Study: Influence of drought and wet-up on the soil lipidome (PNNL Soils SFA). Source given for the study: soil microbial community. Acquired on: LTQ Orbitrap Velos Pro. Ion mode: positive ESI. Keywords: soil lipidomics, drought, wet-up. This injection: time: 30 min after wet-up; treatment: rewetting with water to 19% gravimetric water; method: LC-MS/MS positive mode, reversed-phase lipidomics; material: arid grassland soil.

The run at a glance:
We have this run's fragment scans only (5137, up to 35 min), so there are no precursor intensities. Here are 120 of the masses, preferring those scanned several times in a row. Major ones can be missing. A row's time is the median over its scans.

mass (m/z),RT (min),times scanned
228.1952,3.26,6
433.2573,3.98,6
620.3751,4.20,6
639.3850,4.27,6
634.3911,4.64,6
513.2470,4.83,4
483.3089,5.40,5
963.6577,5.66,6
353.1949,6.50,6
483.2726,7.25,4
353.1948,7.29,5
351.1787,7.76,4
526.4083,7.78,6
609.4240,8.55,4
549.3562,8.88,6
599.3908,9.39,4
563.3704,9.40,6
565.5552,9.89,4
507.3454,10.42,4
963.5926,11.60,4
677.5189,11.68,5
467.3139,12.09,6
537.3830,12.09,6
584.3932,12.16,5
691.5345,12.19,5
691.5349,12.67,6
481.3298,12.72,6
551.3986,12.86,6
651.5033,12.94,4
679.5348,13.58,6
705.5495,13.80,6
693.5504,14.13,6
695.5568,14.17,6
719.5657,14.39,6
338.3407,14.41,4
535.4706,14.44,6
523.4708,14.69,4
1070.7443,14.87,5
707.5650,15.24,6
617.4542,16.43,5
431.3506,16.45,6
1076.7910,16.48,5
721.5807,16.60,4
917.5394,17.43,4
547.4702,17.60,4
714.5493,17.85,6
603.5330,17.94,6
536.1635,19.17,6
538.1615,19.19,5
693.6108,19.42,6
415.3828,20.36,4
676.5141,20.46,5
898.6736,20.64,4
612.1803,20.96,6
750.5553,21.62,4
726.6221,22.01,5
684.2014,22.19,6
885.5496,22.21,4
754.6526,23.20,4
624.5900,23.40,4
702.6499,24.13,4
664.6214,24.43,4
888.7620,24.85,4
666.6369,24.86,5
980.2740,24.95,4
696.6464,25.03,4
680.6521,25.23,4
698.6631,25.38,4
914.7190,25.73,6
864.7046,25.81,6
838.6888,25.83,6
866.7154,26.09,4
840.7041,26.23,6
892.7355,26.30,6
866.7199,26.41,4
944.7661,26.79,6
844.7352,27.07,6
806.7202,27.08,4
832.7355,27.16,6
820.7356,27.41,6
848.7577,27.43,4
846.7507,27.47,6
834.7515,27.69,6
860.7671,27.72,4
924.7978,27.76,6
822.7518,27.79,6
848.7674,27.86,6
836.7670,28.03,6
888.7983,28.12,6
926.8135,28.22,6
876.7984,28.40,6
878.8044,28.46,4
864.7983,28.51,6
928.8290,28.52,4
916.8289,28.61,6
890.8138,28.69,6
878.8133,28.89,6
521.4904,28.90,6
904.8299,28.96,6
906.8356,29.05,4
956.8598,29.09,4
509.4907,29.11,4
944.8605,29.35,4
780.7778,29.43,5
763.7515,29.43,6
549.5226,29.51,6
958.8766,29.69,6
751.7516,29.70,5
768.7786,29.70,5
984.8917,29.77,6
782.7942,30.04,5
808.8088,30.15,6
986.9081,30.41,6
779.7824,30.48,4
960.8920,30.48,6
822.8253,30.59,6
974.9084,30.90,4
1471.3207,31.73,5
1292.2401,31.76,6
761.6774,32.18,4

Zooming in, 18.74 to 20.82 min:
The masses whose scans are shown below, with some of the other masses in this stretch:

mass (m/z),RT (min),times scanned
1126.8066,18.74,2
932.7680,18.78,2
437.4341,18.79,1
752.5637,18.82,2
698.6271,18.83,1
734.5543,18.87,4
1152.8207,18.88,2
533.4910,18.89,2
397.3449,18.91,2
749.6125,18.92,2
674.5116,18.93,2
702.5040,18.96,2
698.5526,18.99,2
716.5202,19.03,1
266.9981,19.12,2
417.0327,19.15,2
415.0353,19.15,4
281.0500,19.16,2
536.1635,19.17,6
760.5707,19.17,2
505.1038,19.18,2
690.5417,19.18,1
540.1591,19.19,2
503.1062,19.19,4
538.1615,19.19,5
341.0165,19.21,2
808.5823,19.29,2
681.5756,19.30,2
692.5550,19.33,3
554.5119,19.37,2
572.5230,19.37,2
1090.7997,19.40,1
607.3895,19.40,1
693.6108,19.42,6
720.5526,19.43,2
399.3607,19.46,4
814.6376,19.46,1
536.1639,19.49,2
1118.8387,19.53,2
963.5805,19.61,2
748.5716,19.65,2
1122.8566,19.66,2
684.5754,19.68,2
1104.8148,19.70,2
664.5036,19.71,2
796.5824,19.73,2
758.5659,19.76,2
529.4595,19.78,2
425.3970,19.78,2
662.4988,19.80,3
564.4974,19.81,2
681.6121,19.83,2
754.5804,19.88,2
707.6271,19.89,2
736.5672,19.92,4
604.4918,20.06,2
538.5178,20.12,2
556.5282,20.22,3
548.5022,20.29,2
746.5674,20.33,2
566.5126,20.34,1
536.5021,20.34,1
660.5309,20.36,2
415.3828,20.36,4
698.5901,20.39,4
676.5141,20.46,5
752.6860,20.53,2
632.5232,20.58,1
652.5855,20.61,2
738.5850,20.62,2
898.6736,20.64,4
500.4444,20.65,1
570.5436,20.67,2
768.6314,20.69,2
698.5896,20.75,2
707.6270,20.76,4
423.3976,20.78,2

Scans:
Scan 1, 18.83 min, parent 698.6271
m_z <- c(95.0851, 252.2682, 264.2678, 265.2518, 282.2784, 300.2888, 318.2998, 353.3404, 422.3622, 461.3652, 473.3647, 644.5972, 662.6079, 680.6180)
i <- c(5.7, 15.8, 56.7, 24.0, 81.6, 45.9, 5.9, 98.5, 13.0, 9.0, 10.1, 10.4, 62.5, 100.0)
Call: Likely formula C42H83NO6 ([M+H]+, ion C42H84NO6+). Class: Sphingolipids.

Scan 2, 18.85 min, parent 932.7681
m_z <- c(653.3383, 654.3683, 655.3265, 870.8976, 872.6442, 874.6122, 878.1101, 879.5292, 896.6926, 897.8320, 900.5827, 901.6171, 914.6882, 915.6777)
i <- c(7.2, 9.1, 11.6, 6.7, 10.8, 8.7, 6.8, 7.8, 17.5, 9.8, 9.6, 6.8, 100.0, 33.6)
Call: Tentative composition C60H102NO6+. Some main peaks are unassigned, so the spectrum may be mixed.

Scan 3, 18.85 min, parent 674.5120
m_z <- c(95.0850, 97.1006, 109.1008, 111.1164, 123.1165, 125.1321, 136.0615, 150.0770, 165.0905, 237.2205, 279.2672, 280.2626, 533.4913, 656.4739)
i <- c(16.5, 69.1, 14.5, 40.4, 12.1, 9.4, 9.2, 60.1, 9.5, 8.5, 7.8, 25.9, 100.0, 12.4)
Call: Likely formula C37H72NO7P ([M+H]+, ion C37H73NO7P+). Class: Glycerophospholipids.

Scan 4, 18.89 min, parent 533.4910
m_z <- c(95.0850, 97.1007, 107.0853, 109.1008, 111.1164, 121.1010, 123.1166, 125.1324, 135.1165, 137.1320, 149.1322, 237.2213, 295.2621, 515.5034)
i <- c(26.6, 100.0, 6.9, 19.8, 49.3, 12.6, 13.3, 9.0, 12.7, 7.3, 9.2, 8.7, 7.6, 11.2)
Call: Assigned product ions: 111.1164 C8H15+, 97.1007 C7H13+. Tentative composition C35H65O3+.

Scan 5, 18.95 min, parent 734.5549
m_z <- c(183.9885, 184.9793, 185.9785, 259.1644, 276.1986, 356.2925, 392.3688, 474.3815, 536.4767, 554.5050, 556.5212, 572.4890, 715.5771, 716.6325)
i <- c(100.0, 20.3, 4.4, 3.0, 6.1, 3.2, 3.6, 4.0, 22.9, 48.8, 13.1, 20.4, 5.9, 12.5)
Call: Tentative composition C43H76NO8+. A better scan would help confirm this.

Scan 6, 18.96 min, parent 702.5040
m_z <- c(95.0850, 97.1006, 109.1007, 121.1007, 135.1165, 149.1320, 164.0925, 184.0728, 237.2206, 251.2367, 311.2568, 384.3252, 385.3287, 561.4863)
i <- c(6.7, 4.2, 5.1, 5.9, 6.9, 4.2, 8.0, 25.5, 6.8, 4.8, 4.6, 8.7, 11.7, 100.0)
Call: Assigned product ions: 561.4863 C36H65O4+, 184.0728 C5H15NO4P+. Ion formula C38H73NO8P+; adduct and structure open. Class: Glycerophospholipids.

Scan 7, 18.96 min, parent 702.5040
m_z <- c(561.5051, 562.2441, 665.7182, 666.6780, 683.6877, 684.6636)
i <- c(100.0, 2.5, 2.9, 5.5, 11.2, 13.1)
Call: Tentative composition C38H73NO8P+.

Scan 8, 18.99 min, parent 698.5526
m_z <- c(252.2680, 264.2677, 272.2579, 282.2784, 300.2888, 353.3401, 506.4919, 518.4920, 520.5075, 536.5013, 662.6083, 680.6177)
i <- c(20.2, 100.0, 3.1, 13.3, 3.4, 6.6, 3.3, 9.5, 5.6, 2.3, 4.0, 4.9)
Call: Peaks explained: 264.2677 C18H34N+, 252.2680 C17H34N+. [M+H]+ of HexCer 18:1;O2/16:1, C40H75NO8 (rule-based lipid annotation). Double-bond positions are not determined.

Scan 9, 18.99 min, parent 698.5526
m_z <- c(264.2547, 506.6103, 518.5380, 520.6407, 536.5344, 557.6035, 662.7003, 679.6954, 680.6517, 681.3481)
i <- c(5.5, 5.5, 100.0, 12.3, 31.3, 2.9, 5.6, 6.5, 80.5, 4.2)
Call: Reads as inorganic or metal-containing ion.

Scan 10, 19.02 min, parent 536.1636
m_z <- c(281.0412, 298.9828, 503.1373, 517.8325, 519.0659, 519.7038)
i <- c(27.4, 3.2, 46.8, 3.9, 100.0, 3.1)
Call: Reads as siloxane background ion. A better scan would help confirm this.

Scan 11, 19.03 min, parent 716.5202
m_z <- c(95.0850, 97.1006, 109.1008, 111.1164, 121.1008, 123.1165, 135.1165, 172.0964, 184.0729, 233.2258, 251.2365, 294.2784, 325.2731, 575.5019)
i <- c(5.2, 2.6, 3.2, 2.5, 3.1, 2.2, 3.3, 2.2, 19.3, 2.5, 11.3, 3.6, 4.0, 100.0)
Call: Ion formula C39H75NO8P+; adduct and structure open. Class: Glycerophospholipids.

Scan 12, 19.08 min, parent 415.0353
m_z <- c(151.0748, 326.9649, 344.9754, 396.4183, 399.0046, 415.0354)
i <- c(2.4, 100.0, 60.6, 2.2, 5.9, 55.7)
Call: Reads as inorganic or metal-containing ion.

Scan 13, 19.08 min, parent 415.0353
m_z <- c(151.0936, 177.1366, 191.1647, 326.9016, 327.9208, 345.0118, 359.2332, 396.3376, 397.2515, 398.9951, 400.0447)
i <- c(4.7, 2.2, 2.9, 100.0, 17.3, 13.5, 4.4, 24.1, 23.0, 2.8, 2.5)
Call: Reads as inorganic or metal-containing ion. A better scan would help confirm this.

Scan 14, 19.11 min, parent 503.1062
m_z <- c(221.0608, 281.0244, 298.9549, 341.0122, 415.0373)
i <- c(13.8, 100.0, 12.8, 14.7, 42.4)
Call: Reads as siloxane background ion. A better scan would help confirm this.

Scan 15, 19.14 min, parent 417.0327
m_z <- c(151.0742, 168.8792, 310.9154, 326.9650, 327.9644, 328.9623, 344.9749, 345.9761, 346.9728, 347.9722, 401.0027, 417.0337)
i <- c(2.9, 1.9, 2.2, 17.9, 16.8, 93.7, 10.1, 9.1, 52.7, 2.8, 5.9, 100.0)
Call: Reads as inorganic or metal-containing ion.

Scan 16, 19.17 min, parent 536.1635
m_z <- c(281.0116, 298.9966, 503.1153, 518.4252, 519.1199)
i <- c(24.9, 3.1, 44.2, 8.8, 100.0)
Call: Reads as siloxane background ion. A better scan would help confirm this.

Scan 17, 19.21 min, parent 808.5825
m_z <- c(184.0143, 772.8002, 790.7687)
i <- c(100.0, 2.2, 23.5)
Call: Probably PC 38:5, C46H82NO8P, as [M+H]+.

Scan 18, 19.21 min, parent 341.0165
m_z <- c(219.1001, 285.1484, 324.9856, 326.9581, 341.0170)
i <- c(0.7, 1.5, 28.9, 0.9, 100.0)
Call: Reads as inorganic or metal-containing ion.

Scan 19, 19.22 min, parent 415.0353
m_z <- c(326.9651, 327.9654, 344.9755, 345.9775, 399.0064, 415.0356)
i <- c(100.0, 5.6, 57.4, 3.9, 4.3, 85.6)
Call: Reads as inorganic or metal-containing ion.

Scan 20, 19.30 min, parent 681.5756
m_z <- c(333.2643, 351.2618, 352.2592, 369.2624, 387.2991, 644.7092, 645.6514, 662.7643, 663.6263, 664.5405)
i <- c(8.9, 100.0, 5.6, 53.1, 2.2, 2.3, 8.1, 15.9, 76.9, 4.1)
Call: Tentatively CCCCCCCCCCCCCC(CC(=O)NC(CCCN)C(=O)O)OC(=O)CC(O)CCCCCCCC1CC1CCCCCC or a related isomer (C40H76N2O6, [M+H]+). Class: Carboxylic acids and derivatives. A better scan would help confirm this.
Possible structures for C40H76N2O6 [M+H]+ (probability): 0.27 CCCCCCCCCCCCCC(CC(=O)NC(CCCN)C(=O)O)OC(=O)CC(O)CCCCCCCC1CC1CCCCCC | 0.19 CCCCCCCCCCCCCC(CC(=O)NC(CCCN)C(=O)O)OC(=O)C(O)CCCCCCCCC1CC1CCCCCC | 0.54 not listed

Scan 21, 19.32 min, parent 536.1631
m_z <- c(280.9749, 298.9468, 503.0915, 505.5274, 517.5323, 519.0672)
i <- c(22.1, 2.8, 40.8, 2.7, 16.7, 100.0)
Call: Reads as siloxane background ion. A better scan would help confirm this.

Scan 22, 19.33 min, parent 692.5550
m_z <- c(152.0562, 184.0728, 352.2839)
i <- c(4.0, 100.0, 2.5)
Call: Tentatively the lipid PC O-30:0 (C38H78NO7P, [M+H]+).

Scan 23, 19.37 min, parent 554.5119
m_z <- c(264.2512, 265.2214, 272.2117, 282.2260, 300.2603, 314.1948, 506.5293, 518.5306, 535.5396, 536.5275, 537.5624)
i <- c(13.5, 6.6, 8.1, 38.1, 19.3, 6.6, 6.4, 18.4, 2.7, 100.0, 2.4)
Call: Tentative composition C34H68NO4+. Some main peaks are unassigned, so the spectrum may be mixed.

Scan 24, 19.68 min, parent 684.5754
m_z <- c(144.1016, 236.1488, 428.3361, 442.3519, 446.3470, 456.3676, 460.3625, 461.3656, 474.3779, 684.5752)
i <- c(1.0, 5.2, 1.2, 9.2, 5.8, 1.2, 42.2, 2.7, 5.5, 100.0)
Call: Lipid: DGTS 30:0 (C40H77NO7, [M+H]+). Sum composition; the individual chains are not resolved.

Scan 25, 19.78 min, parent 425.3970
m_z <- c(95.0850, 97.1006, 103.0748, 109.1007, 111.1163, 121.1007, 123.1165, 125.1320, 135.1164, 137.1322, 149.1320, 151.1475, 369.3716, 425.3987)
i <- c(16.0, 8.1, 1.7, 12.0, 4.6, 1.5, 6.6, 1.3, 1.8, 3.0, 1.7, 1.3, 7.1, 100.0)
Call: Assigned ions: 369.3716 C24H49O2+, 123.1165 C9H15+, 111.1163 C8H15+, 109.1007 C8H13+, 97.1006 C7H13+, 95.0850 C7H11+. Tentative composition C27H53O3+.

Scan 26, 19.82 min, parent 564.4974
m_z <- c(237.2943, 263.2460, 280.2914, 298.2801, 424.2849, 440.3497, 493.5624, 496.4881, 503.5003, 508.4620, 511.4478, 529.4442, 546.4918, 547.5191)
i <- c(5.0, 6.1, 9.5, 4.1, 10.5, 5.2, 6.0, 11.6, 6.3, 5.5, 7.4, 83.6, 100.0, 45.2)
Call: Tentative composition C35H66NO4+.

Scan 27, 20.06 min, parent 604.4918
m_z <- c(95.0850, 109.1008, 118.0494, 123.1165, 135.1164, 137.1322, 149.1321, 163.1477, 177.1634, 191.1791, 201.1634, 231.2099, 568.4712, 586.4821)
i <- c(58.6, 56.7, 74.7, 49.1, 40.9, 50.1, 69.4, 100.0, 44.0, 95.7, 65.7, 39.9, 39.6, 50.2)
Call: Likely formula C37H65NO5 ([M+H]+, ion C37H66NO5+). Class: Prenol lipids.

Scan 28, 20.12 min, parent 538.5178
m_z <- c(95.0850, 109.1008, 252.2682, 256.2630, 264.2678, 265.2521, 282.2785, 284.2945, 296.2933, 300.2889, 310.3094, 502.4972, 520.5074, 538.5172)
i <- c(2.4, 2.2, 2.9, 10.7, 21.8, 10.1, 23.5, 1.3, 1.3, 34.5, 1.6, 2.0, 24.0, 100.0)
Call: Assigned product ions: 520.5074 C34H66NO2+, 300.2889 C18H38NO2+, 282.2785 C18H36NO+, 265.2521 C18H33O+, 264.2678 C18H34N+, 256.2630 C16H34NO+. Lipid: Cer 18:1;O2/16:0 (C34H67NO3, [M+H]+). Double-bond positions are not determined.

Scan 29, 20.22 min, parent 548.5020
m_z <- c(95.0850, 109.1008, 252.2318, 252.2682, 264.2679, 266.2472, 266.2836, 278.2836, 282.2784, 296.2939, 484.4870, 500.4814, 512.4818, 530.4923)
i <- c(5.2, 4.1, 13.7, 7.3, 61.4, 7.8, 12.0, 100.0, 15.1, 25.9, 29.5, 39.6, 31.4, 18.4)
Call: Level 3: Cer 35:3;O2 | C35H65NO3 | [M+H]+. Sum composition; the individual chains are not resolved.

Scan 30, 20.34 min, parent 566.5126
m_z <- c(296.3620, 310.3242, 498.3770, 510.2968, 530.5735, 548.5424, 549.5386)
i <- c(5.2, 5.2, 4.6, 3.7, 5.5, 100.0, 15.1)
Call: Reads as inorganic or metal-containing ion.

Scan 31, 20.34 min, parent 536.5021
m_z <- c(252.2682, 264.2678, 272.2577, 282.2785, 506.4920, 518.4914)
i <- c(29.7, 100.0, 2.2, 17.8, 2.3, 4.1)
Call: Fragments are those of a ceramide. Mass fits Cer 18:1;O2/16:1, C34H65NO3, as [M+H]+. Double-bond positions are not determined.

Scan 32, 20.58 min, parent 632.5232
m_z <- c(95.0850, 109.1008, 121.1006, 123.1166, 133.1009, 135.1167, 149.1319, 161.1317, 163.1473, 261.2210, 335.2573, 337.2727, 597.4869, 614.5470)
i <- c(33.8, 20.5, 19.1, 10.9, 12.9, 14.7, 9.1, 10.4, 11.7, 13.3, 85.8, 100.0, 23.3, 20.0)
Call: Lipid: DG 18:2_18:3 (C39H66O5, [M+NH4]+). Double-bond positions are not determined.

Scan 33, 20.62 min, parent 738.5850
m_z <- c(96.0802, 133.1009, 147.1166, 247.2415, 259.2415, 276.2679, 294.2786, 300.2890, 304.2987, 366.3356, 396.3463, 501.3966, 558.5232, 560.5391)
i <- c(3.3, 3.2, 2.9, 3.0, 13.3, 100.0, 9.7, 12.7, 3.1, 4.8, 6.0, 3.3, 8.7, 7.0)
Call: Fragment formulas: 560.5391 C37H70NO2+, 558.5232 C37H68NO2+, 300.2890 C18H38NO2+, 294.2786 C19H36NO+, 276.2679 C19H34N+, 259.2415 C19H31+. Likely formula C43H79NO8 ([M+H]+, ion C43H80NO8+). Class: Sphingolipids.

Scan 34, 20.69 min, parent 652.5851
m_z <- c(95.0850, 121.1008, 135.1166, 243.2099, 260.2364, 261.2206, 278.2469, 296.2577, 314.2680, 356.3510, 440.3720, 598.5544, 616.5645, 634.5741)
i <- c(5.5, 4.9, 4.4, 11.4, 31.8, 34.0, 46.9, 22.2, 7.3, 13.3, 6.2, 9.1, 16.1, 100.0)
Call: Likely formula C40H77NO5 ([M+H]+, ion C40H78NO5+).

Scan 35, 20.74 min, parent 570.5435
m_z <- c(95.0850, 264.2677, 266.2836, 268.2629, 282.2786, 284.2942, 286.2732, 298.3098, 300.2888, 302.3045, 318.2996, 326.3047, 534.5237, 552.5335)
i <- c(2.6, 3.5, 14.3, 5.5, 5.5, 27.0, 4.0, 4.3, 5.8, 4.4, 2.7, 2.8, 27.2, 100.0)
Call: Assigned ions: 552.5335 C35H70NO3+, 534.5237 C35H68NO2+, 284.2942 C18H38NO+, 266.2836 C18H36N+. Likely formula C35H71NO4 ([M+H]+, ion C35H72NO4+).

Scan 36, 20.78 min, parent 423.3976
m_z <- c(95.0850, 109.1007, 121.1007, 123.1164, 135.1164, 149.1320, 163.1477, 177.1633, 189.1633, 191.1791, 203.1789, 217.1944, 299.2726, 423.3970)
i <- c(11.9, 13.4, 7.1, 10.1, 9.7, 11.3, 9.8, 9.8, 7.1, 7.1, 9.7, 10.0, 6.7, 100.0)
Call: Ion formula C31H51+; adduct and structure open.

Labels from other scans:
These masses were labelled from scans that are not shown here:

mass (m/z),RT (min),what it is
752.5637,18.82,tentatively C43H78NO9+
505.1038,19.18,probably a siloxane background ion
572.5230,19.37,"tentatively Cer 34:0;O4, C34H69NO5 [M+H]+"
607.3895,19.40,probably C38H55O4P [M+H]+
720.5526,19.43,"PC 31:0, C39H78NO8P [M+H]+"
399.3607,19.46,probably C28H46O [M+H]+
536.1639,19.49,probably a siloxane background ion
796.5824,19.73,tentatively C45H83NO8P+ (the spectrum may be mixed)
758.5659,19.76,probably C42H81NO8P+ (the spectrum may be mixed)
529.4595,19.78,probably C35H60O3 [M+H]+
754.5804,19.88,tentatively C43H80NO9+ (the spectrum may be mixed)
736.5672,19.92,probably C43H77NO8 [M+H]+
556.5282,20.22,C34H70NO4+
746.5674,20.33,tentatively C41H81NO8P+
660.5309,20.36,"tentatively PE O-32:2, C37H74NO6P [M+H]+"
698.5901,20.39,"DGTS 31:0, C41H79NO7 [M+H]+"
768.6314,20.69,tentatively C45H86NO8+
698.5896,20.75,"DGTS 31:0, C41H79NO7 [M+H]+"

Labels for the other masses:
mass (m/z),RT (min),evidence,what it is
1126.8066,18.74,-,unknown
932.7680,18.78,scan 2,tentatively C60H102NO6+ (the spectrum may be mixed)
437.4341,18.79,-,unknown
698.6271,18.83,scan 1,probably C42H83NO6 [M+H]+
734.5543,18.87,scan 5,tentatively C43H76NO8+
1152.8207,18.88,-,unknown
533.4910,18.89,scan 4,tentatively C35H65O3+
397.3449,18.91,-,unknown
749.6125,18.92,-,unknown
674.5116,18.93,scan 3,probably C37H72NO7P [M+H]+
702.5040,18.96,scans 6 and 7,C38H73NO8P+
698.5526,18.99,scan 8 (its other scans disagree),"HexCer 18:1;O2/16:1, C40H75NO8 [M+H]+"
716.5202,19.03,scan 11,C39H75NO8P+
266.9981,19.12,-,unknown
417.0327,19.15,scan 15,probably an inorganic or metal-containing ion
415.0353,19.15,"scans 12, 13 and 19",probably an inorganic or metal-containing ion
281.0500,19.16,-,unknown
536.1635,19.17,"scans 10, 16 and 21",probably a siloxane background ion
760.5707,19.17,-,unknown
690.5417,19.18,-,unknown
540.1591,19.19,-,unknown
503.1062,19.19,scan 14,probably a siloxane background ion
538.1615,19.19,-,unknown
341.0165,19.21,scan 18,probably an inorganic or metal-containing ion
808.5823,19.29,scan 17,"likely PC 38:5, C46H82NO8P [M+H]+"
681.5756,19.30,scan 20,"tentatively CCCCCCCCCCCCCC(CC(=O)NC(CCCN)C(=O)O)OC(=O)CC(O)CCCCCCCC1CC1CCCCCC or an isomer, C40H76N2O6 [M+H]+"
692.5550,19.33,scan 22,"tentatively PC O-30:0, C38H78NO7P [M+H]+"
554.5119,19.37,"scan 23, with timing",probably [M+H-H2O]+ of the molecule that gives 572.5230 (tentatively Cer 34:0;O4)
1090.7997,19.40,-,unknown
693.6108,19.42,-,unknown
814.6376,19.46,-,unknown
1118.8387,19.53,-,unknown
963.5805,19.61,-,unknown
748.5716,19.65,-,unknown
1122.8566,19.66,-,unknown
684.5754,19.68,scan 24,"DGTS 30:0, C40H77NO7 [M+H]+"
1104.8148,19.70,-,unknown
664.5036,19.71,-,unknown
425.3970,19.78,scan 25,tentatively C27H53O3+
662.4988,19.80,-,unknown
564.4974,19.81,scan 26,tentatively C35H66NO4+
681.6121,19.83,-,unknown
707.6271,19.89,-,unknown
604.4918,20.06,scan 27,probably C37H65NO5 [M+H]+
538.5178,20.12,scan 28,"Cer 18:1;O2/16:0, C34H67NO3 [M+H]+"
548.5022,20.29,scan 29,"Cer 35:3;O2, C35H65NO3 [M+H]+"
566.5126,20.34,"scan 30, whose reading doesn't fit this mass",unknown
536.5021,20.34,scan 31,"Cer 18:1;O2/16:1, C34H65NO3 [M+H]+"
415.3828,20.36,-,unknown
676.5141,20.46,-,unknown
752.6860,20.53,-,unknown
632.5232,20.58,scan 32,"DG 18:2_18:3, C39H66O5 [M+NH4]+"
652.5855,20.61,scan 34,probably C40H77NO5 [M+H]+
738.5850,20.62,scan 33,probably C43H79NO8 [M+H]+
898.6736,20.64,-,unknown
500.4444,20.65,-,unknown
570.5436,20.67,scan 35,probably C35H71NO4 [M+H]+
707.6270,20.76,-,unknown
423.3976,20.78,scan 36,C31H51+

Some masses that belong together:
- At 19.37 min, 2 masses probably come from one molecule, tentatively Cer 34:0;O4 (C34H69NO5): 572.5230 [M+H]+ and 554.5119 [M+H-H2O]+.